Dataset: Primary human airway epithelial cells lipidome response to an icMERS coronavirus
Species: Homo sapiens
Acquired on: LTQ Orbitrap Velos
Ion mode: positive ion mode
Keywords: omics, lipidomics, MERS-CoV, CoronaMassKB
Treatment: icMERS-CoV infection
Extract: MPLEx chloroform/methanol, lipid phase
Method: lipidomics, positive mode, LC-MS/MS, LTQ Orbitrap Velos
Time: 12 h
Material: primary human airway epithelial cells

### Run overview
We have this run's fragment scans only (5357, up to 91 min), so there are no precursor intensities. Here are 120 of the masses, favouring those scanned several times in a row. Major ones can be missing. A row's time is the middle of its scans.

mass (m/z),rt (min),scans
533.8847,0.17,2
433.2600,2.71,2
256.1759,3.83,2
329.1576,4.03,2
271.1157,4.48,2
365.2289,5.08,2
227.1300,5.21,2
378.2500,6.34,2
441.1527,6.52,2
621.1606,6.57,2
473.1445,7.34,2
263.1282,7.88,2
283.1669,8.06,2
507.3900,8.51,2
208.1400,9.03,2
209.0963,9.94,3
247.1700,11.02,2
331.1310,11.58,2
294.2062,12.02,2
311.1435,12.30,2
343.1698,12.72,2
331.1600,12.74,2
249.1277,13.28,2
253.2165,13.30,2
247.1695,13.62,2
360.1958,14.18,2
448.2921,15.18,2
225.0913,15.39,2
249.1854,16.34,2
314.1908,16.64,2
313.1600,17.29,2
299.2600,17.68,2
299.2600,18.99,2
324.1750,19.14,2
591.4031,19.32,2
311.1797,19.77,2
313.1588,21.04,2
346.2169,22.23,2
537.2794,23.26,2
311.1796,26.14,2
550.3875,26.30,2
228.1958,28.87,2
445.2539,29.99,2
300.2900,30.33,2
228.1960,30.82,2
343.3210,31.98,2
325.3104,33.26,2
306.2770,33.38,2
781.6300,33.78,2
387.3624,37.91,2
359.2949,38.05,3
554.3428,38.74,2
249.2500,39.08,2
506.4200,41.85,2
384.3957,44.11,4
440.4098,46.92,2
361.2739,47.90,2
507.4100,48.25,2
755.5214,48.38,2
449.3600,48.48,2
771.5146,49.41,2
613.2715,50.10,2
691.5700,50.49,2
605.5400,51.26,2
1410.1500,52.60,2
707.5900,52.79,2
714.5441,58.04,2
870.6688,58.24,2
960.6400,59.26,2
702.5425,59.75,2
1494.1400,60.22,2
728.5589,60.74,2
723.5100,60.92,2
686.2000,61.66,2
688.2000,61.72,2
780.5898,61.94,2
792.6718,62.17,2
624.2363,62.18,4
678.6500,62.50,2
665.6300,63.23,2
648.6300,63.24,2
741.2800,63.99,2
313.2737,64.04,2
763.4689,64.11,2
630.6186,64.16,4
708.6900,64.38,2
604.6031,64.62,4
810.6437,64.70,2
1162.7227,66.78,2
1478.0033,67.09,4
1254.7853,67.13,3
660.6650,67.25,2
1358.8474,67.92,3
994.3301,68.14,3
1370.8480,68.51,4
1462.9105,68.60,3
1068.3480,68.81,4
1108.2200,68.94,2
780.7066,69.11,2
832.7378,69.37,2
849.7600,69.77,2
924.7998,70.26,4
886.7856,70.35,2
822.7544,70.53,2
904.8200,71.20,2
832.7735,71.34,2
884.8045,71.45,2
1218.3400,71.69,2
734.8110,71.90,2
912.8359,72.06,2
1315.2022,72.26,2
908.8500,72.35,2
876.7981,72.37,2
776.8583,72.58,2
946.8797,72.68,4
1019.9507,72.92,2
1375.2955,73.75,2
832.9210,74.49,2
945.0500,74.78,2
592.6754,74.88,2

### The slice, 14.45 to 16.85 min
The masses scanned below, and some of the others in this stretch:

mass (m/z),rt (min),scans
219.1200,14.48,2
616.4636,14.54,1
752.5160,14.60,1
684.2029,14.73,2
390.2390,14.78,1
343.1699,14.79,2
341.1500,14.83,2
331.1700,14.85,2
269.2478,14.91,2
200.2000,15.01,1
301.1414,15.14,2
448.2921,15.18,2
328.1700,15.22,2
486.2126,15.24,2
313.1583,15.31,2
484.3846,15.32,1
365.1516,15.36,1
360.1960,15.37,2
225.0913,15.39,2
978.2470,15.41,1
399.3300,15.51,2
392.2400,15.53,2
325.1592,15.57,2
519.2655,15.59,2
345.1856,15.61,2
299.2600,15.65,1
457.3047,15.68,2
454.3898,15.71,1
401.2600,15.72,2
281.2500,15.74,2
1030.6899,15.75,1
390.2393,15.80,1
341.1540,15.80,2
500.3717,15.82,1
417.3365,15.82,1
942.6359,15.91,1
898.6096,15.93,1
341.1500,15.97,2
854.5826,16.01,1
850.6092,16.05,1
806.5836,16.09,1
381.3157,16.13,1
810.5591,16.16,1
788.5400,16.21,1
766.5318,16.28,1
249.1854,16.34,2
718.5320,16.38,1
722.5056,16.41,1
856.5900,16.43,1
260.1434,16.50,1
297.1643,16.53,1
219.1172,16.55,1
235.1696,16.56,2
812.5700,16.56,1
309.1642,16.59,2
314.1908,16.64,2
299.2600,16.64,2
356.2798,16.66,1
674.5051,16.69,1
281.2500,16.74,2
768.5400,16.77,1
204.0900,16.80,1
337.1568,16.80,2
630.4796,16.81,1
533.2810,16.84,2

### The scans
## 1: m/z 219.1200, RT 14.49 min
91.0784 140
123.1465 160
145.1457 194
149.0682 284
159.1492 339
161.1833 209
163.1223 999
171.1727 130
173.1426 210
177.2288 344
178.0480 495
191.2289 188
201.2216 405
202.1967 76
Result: Not annotated.

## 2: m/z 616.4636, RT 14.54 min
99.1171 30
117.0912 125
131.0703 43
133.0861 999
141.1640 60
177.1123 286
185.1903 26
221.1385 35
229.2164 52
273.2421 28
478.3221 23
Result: Tentatively CCCCCCCCCCOCCOCCOCCOCCOCCOCCOCCOCCOCCOCCO or a related isomer (C30H62O11, [M+NH4]+). Likely class: Organooxygen compounds.
Peak formulas, by exact mass:
229.2164: C14H29O2+
177.1123: C8H17O4+
141.1640: C10H21+
133.0861: C6H13O3+
131.0703: C6H11O3+
117.0912: C6H13O2+

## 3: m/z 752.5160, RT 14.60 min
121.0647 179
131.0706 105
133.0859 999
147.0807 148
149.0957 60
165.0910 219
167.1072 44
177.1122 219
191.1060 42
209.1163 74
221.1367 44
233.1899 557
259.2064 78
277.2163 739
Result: Tentatively CC(C)(C)CC(C)(C)c1ccc(OCCOCCOCCOCCOCCOCCOCCOCCOCCOCCOCCOCCO)cc1 or a related isomer (C38H70O13, [M+NH4]+).
Peak formulas, by exact mass:
277.2163: C18H29O2+
259.2064: C18H27O+
233.1899: C16H25O+
209.1163: C12H17O3+
191.1060: C12H15O2+
177.1122: C8H17O4+
167.1072: C10H15O2+
165.0910: C10H13O2+
149.0957: C10H13O+
147.0807: C10H11O+
133.0859: C6H13O3+
131.0706: C6H11O3+
121.0647: C8H9O+
Chance of each structure for C38H70O13 [M+NH4]+:
42% CC(C)(C)CC(C)(C)c1ccc(OCCOCCOCCOCCOCCOCCOCCOCCOCCOCCOCCOCCO)cc1
17% CCCCCCCCc1ccc(OCCOCCOCCOCCOCCOCCOCCOCCOCCOCCOCCOCCO)cc1
41% other

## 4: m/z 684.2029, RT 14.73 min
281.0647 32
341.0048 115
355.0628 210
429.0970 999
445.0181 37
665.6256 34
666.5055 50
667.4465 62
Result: Reads as siloxane background ion. A better scan would help confirm this.

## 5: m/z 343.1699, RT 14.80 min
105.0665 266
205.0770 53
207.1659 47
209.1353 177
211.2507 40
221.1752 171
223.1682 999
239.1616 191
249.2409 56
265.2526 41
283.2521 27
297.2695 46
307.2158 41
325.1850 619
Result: Best ion formula, uncertain: C24H23O2+. A better scan would help confirm this. Some main peaks are unassigned, so the spectrum may be mixed.

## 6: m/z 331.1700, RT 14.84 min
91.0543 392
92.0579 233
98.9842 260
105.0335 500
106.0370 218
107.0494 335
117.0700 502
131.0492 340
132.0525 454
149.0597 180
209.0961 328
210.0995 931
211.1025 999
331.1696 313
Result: Fragments with one fitting formula: 117.0700 C9H9+, 107.0494 C7H7O+, 91.0543 C7H7+. Possible markers: 91.0543 (benzyl or tropylium).

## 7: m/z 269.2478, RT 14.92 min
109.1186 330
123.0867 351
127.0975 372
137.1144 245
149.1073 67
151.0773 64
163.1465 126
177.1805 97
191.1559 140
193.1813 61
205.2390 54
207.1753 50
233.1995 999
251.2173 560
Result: Ion formula C17H33O2+; adduct and structure open. A better scan would help confirm this. Some main peaks are unassigned, so the spectrum may be mixed.

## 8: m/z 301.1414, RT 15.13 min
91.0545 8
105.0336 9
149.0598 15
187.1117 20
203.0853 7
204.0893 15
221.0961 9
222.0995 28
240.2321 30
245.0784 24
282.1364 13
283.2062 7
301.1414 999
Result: Reads as calcium adduct ion (CaC10H26N2O4Na+).

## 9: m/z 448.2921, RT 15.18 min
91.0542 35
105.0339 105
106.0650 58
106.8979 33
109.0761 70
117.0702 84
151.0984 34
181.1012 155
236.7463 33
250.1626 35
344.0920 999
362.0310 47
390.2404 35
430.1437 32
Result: Fragments with one fitting formula: 117.0702 C9H9+, 109.0761 C6H9N2+, 106.0650 C7H8N+.

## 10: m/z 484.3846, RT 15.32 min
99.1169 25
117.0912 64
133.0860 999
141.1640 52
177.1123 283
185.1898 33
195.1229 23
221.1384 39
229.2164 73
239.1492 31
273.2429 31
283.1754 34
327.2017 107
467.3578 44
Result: Tentatively CCCCCCCCCCOCCOCCOCCOCCOCCOCCOCCO or a related isomer (C24H50O8, [M+NH4]+). Likely class: Organooxygen compounds.
Peak formulas, by exact mass:
467.3578: C24H51O8+ loss of NH3
327.2017: C14H31O8+
229.2164: C14H29O2+
177.1123: C8H17O4+
141.1640: C10H21+
133.0860: C6H13O3+
117.0912: C6H13O2+

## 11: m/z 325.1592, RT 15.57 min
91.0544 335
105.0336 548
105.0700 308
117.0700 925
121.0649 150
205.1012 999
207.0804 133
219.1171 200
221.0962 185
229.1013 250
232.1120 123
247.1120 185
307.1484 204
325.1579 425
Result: Ion formula C24H21O+; adduct and structure open.
Peak formulas, by exact mass:
325.1579: C24H21O+ precursor
307.1484: C24H19+ loss of H2O
247.1120: C18H15O+ loss of C6H6
229.1013: C18H13+ loss of C6H8O
221.0962: C16H13O+
219.1171: C17H15+
207.0804: C15H11O+
205.1012: C16H13+
121.0649: C8H9O+
117.0700: C9H9+
105.0700: C8H9+
105.0336: C7H5O+
91.0544: C7H7+

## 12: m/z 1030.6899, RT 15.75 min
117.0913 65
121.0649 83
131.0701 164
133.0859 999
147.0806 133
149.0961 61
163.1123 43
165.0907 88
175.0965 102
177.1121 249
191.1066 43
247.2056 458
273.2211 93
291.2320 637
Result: Tentatively CCCCCCCCCc1ccc(OCCOCCOCCOCCOCCOCCOCCOCCOCCOCCOCCOCCOCCOCCOCCOCCOCCOCCO)cc1 (C51H96O19, [M+NH4]+).
Peak formulas, by exact mass:
291.2320: C19H31O2+
273.2211: C19H29O+
247.2056: C17H27O+
191.1066: C12H15O2+
177.1121: C8H17O4+
175.0965: C8H15O4+
165.0907: C10H13O2+
163.1123: C11H15O+
149.0961: C10H13O+
147.0806: C10H11O+
133.0859: C6H13O3+
131.0701: C6H11O3+
121.0649: C8H9O+
117.0913: C6H13O2+
Chance of each structure for C51H96O19 [M+NH4]+:
67% CCCCCCCCCc1ccc(OCCOCCOCCOCCOCCOCCOCCOCCOCCOCCOCCOCCOCCOCCOCCOCCOCCOCCO)cc1
33% other

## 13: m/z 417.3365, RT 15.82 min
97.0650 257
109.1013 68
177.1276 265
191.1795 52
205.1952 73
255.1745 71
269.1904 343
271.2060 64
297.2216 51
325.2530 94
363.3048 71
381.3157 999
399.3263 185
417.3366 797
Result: Ion C27H45O3+, likely [M+H]+ of C27H44O3; structure open. Likely class: Steroids and steroid derivatives.
Peak formulas, by exact mass:
417.3366: C27H45O3+ precursor
399.3263: C27H43O2+ loss of H2O
381.3157: C27H41O+ loss of 2 H2O
363.3048: C27H39+ loss of 3 H2O
271.2060: C19H27O+
205.1952: C15H25+
191.1795: C14H23+
177.1276: C12H17O+
109.1013: C8H13+
97.0650: C6H9O+

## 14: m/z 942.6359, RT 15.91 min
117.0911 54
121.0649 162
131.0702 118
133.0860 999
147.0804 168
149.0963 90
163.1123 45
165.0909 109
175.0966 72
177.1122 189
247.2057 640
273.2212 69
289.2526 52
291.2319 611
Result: Tentatively CCCCCCCCCc1ccc(OCCOCCOCCOCCOCCOCCOCCOCCOCCOCCOCCOCCOCCOCCOCCOCCO)cc1 or a related isomer (C47H88O17, [M+NH4]+).
Peak formulas, by exact mass:
291.2319: C19H31O2+
289.2526: C20H33O+
273.2212: C19H29O+
247.2057: C17H27O+
177.1122: C8H17O4+
175.0966: C8H15O4+
165.0909: C10H13O2+
163.1123: C11H15O+
149.0963: C10H13O+
147.0804: C10H11O+
133.0860: C6H13O3+
131.0702: C6H11O3+
121.0649: C8H9O+
117.0911: C6H13O2+
Chance of each structure for C47H88O17 [M+NH4]+:
19% CCCCCCCCCc1ccc(OCCOCCOCCOCCOCCOCCOCCOCCOCCOCCOCCOCCOCCOCCOCCOCCO)cc1
5% CCCCCC(C)(CC)c1ccc(OCCOCCOCCOCCOCCOCCOCCOCCOCCOCCOCCOCCOCCOCCOCCOCCO)cc1
4% CCCCCCC(C)(C)c1ccc(OCCOCCOCCOCCOCCOCCOCCOCCOCCOCCOCCOCCOCCOCCOCCOCCO)cc1
3% CCCC(C)(CC(C)C)c1ccc(OCCOCCOCCOCCOCCOCCOCCOCCOCCOCCOCCOCCOCCOCCOCCOCCO)cc1
69% other

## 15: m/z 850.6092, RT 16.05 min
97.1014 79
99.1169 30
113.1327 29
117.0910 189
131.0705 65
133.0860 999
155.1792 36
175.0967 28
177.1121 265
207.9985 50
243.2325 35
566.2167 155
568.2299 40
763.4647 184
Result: Ion C41H88NO16+, likely [M+NH4]+ of C41H84O16; structure open. Likely class: Organooxygen compounds.
Peak formulas, by exact mass:
177.1121: C8H17O4+
133.0860: C6H13O3+
131.0705: C6H11O3+
117.0910: C6H13O2+
97.1014: C7H13+
Chance of each structure for C41H84O16 [M+NH4]+:
43% CCCCCCCCCCCOCCOCCOCCOCCOCCOCCOCCOCCOCCOCCOCCOCCOCCOCCOCCO
3% CCCCOCCOCCOCCOCC(C)OCC(C)OCC(C)OCC(C)OCC(C)OCC(C)OCC(C)OCCOCCOCCOCCOCCO
54% other

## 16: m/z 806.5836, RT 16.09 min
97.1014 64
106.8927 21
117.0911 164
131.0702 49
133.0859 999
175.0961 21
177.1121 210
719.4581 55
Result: Ion C39H84NO15+, likely [M+NH4]+ of C39H80O15; structure open.
Peak formulas, by exact mass:
177.1121: C8H17O4+
133.0859: C6H13O3+
131.0702: C6H11O3+
117.0911: C6H13O2+
97.1014: C7H13+
Chance of each structure for C39H80O15 [M+NH4]+:
43% CCCCCCCCCCCOCCOCCOCCOCCOCCOCCOCCOCCOCCOCCOCCOCCOCCOCCO
57% other

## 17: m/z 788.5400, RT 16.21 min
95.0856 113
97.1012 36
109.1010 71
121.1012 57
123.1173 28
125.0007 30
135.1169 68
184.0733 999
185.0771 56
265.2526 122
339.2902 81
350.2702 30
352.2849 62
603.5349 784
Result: Level 3: PS 36:2 | C42H78NO10P | [M+H]+.
Peak formulas, by exact mass:
603.5349: C39H71O4+
352.2849: C21H38NO3+
339.2902: C21H39O3+
265.2526: C18H33O+
135.1169: C10H15+
121.1012: C9H13+
109.1010: C8H13+
95.0856: C7H11+

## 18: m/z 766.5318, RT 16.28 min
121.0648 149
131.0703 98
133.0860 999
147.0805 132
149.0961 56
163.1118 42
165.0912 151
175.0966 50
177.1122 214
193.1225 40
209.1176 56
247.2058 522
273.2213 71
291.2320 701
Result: Tentatively CCCCCCCCCc1ccc(OCCOCCOCCOCCOCCOCCOCCOCCOCCOCCOCCOCCO)cc1 or a related isomer (C39H72O13, [M+NH4]+). Likely class: Phenol ethers.
Peak formulas, by exact mass:
291.2320: C19H31O2+
273.2213: C19H29O+
247.2058: C17H27O+
209.1176: C12H17O3+
193.1225: C12H17O2+
177.1122: C8H17O4+
175.0966: C8H15O4+
165.0912: C10H13O2+
163.1118: C11H15O+
149.0961: C10H13O+
147.0805: C10H11O+
133.0860: C6H13O3+
131.0703: C6H11O3+
121.0648: C8H9O+
Chance of each structure for C39H72O13 [M+NH4]+:
23% CCCCCCCCCc1ccc(OCCOCCOCCOCCOCCOCCOCCOCCOCCOCCOCCOCCO)cc1
4% CCC(C)CCC(CC)c1ccc(OCCOCCOCCOCCOCCOCCOCCOCCOCCOCCOCCOCCO)cc1
3% CCCCCCC(C)(C)c1ccc(OCCOCCOCCOCCOCCOCCOCCOCCOCCOCCOCCOCCO)cc1
70% other

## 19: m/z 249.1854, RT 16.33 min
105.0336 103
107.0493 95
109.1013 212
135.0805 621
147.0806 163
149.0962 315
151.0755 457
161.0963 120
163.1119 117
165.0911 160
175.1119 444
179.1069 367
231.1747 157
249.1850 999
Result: Ion C16H25O2+, likely [M+H]+ of C16H24O2; structure open.
Peak formulas, by exact mass:
249.1850: C16H25O2+ precursor
231.1747: C16H23O+ loss of H2O
179.1069: C11H15O2+ loss of C5H10
175.1119: C12H15O+ loss of C4H10O
165.0911: C10H13O2+ loss of C6H12
163.1119: C11H15O+ loss of C5H10O
161.0963: C11H13O+ loss of C5H12O
151.0755: C9H11O2+ loss of C7H14
149.0962: C10H13O+
147.0806: C10H11O+
135.0805: C9H11O+
109.1013: C8H13+
107.0493: C7H7O+
105.0336: C7H5O+

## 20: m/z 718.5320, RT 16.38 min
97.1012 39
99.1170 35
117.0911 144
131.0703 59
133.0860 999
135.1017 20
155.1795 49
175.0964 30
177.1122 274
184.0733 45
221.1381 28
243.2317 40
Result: Tentatively CCCCCCCCCCCOCCOCCOCCOCCOCCOCCOCCOCCOCCOCCOCCOCCO or a related isomer (C35H72O13, [M+NH4]+). Likely class: Organooxygen compounds.
Peak formulas, by exact mass:
177.1122: C8H17O4+
155.1795: C11H23+
133.0860: C6H13O3+
131.0703: C6H11O3+
117.0911: C6H13O2+
Chance of each structure for C35H72O13 [M+NH4]+:
43% CCCCCCCCCCCOCCOCCOCCOCCOCCOCCOCCOCCOCCOCCOCCOCCO
57% other

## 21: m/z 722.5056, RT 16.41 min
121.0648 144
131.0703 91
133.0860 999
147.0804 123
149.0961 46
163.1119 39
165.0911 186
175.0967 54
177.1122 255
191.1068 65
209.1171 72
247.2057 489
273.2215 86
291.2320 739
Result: Tentatively CCCCCCCCCc1ccc(OCCOCCOCCOCCOCCOCCOCCOCCOCCOCCOCCO)cc1 or a related isomer (C37H68O12, [M+NH4]+). Likely class: Phenol ethers.
Peak formulas, by exact mass:
291.2320: C19H31O2+
273.2215: C19H29O+
247.2057: C17H27O+
209.1171: C12H17O3+
191.1068: C12H15O2+
177.1122: C8H17O4+
175.0967: C8H15O4+
165.0911: C10H13O2+
149.0961: C10H13O+
147.0804: C10H11O+
133.0860: C6H13O3+
131.0703: C6H11O3+
121.0648: C8H9O+
Chance of each structure for C37H68O12 [M+NH4]+:
29% CCCCCCCCCc1ccc(OCCOCCOCCOCCOCCOCCOCCOCCOCCOCCOCCO)cc1
5% CCCCCCC(C)(C)c1ccc(OCCOCCOCCOCCOCCOCCOCCOCCOCCOCCOCCO)cc1
5% CCC(C)CCC(CC)c1ccc(OCCOCCOCCOCCOCCOCCOCCOCCOCCOCCOCCO)cc1
4% CCCCCC(C)(CC)c1ccc(OCCOCCOCCOCCOCCOCCOCCOCCOCCOCCOCCO)cc1
57% other

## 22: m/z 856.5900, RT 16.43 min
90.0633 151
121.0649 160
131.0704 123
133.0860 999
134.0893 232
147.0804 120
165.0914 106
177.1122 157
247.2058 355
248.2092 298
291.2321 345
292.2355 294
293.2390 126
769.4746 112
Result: Best ion formula, uncertain: C43H84NO15+. The selected precursor is its M+2 isotope peak.

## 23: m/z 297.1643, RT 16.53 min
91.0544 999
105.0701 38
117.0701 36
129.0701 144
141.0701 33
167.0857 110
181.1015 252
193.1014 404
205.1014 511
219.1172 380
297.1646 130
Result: Ion formula C23H21+; adduct and structure open.
Peak formulas, by exact mass:
297.1646: C23H21+ precursor
219.1172: C17H15+ loss of C6H6
205.1014: C16H13+ loss of C7H8
193.1014: C15H13+
181.1015: C14H13+
167.0857: C13H11+
129.0701: C10H9+
91.0544: C7H7+

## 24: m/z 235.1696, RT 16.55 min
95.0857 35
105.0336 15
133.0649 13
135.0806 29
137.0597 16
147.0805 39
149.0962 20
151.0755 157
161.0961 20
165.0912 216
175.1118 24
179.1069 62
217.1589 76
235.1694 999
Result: Ion C15H23O2+, likely [M+H]+ of C15H22O2; structure open. Likely class: Organooxygen compounds.
Peak formulas, by exact mass:
235.1694: C15H23O2+ precursor
217.1589: C15H21O+ loss of H2O
179.1069: C11H15O2+ loss of C4H8
175.1118: C12H15O+ loss of C3H8O
165.0912: C10H13O2+ loss of C5H10
161.0961: C11H13O+ loss of C4H10O
151.0755: C9H11O2+ loss of C6H12
149.0962: C10H13O+ loss of C5H10O
147.0805: C10H11O+ loss of C5H12O
137.0597: C8H9O2+ loss of C7H14
135.0806: C9H11O+
133.0649: C9H9O+
105.0336: C7H5O+
95.0857: C7H11+

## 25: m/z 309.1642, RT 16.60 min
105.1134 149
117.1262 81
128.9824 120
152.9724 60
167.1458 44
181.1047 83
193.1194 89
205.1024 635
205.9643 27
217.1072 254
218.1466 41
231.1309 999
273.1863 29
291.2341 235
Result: Ion formula C24H21+; adduct and structure open. A better scan would help confirm this. Some main peaks are unassigned, so the spectrum may be mixed.

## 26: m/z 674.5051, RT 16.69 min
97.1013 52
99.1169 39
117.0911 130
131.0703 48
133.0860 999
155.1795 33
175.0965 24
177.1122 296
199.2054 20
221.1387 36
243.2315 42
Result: Tentatively CCCCCCCCCCCOCCOCCOCCOCCOCCOCCOCCOCCOCCOCCOCCO or a related isomer (C33H68O12, [M+NH4]+). Likely class: Organooxygen compounds.
Peak formulas, by exact mass:
243.2315: C15H31O2+
177.1122: C8H17O4+
133.0860: C6H13O3+
131.0703: C6H11O3+
117.0911: C6H13O2+
97.1013: C7H13+

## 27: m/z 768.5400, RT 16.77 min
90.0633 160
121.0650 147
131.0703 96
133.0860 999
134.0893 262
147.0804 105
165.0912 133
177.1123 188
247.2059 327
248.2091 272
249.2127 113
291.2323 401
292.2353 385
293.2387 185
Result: Best ion formula, uncertain: C39H76NO13+. The selected precursor is its M+2 isotope peak.

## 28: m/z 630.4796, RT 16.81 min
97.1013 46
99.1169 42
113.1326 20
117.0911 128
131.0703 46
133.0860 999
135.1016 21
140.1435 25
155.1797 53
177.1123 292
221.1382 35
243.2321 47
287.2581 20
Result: Ion C31H68NO11+, likely [M+NH4]+ of C31H64O11; structure open. Likely class: Organooxygen compounds.
Peak formulas, by exact mass:
243.2321: C15H31O2+
177.1123: C8H17O4+
155.1797: C11H23+
133.0860: C6H13O3+
131.0703: C6H11O3+
117.0911: C6H13O2+
99.1169: C7H15+
97.1013: C7H13+
Chance of each structure for C31H64O11 [M+NH4]+:
48% CCCCCCCCCCCOCCOCCOCCOCCOCCOCCOCCOCCOCCOCCO
5% CCCCCC(CCCCC)OCCOCCOCCOCCOCCOCCOCCOCCOCCOCCO
47% other

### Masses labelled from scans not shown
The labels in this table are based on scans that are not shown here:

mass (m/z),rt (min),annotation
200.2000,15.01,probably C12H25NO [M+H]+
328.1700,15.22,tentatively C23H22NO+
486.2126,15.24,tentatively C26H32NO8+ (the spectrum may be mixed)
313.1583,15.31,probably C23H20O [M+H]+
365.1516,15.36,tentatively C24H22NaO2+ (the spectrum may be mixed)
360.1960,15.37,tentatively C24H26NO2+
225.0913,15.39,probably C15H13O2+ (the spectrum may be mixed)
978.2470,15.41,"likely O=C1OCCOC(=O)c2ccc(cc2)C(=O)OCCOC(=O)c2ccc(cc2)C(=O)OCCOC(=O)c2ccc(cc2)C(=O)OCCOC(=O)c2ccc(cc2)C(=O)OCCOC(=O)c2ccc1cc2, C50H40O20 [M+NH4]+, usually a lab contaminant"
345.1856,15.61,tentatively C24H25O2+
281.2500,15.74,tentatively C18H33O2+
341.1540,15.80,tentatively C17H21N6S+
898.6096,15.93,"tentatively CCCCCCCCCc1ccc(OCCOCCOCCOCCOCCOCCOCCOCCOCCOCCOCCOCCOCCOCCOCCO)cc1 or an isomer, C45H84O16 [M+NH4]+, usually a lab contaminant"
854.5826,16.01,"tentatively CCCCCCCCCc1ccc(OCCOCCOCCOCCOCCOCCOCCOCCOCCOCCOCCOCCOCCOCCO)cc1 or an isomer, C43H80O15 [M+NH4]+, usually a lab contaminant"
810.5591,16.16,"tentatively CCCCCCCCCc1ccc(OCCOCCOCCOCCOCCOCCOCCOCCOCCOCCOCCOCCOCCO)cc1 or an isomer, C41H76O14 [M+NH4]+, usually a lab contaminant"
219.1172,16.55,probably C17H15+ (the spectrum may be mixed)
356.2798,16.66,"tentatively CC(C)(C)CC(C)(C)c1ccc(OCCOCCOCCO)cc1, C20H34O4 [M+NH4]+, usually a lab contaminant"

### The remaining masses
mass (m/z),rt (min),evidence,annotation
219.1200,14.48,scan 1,no label
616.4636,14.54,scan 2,"tentatively CCCCCCCCCCOCCOCCOCCOCCOCCOCCOCCOCCOCCOCCO or an isomer, C30H62O11 [M+NH4]+, usually a lab contaminant"
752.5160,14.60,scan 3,"tentatively CC(C)(C)CC(C)(C)c1ccc(OCCOCCOCCOCCOCCOCCOCCOCCOCCOCCOCCOCCO)cc1 or an isomer, C38H70O13 [M+NH4]+, usually a lab contaminant"
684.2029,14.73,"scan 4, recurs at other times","probably a siloxane background ion (perhaps background, or a peak's tail)"
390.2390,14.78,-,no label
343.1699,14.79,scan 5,tentatively C24H23O2+ (the spectrum may be mixed)
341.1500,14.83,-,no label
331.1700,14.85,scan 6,no label
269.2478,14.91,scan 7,probably C17H33O2+ (the spectrum may be mixed)
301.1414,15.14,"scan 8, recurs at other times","probably a calcium adduct ion (perhaps background, or a peak's tail)"
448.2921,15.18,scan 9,no label
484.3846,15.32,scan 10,"tentatively CCCCCCCCCCOCCOCCOCCOCCOCCOCCOCCO or an isomer, C24H50O8 [M+NH4]+, usually a lab contaminant"
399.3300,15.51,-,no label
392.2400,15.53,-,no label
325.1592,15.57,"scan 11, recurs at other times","C24H21O+ (perhaps background, or a peak's tail)"
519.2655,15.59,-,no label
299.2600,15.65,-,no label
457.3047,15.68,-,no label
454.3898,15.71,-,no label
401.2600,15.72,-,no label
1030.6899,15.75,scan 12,"tentatively CCCCCCCCCc1ccc(OCCOCCOCCOCCOCCOCCOCCOCCOCCOCCOCCOCCOCCOCCOCCOCCOCCOCCO)cc1, C51H96O19 [M+NH4]+, usually a lab contaminant"
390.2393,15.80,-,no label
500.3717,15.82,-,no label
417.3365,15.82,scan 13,probably C27H44O3 [M+H]+
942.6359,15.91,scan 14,"tentatively CCCCCCCCCc1ccc(OCCOCCOCCOCCOCCOCCOCCOCCOCCOCCOCCOCCOCCOCCOCCOCCO)cc1 or an isomer, C47H88O17 [M+NH4]+, usually a lab contaminant"
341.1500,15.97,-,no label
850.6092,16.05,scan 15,probably C41H84O16 [M+NH4]+
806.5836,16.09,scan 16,probably C39H80O15 [M+NH4]+
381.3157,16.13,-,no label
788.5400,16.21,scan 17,"PS 36:2, C42H78NO10P [M+H]+"
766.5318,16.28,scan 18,"tentatively CCCCCCCCCc1ccc(OCCOCCOCCOCCOCCOCCOCCOCCOCCOCCOCCOCCO)cc1 or an isomer, C39H72O13 [M+NH4]+, usually a lab contaminant"
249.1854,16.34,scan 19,probably C16H24O2 [M+H]+
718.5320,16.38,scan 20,"tentatively CCCCCCCCCCCOCCOCCOCCOCCOCCOCCOCCOCCOCCOCCOCCOCCO or an isomer, C35H72O13 [M+NH4]+, usually a lab contaminant"
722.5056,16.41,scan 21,"tentatively CCCCCCCCCc1ccc(OCCOCCOCCOCCOCCOCCOCCOCCOCCOCCOCCO)cc1 or an isomer, C37H68O12 [M+NH4]+, usually a lab contaminant"
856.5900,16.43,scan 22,perhaps an isotope peak of C43H84NO15+
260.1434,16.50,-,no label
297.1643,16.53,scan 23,C23H21+
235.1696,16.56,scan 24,probably C15H22O2 [M+H]+
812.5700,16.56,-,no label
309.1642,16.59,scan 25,probably C24H21+ (the spectrum may be mixed)
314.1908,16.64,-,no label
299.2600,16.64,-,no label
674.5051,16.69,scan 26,"tentatively CCCCCCCCCCCOCCOCCOCCOCCOCCOCCOCCOCCOCCOCCOCCO or an isomer, C33H68O12 [M+NH4]+, usually a lab contaminant"
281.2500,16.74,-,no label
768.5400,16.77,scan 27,perhaps an isotope peak of C39H76NO13+
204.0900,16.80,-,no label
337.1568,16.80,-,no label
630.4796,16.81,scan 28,probably C31H64O11 [M+NH4]+
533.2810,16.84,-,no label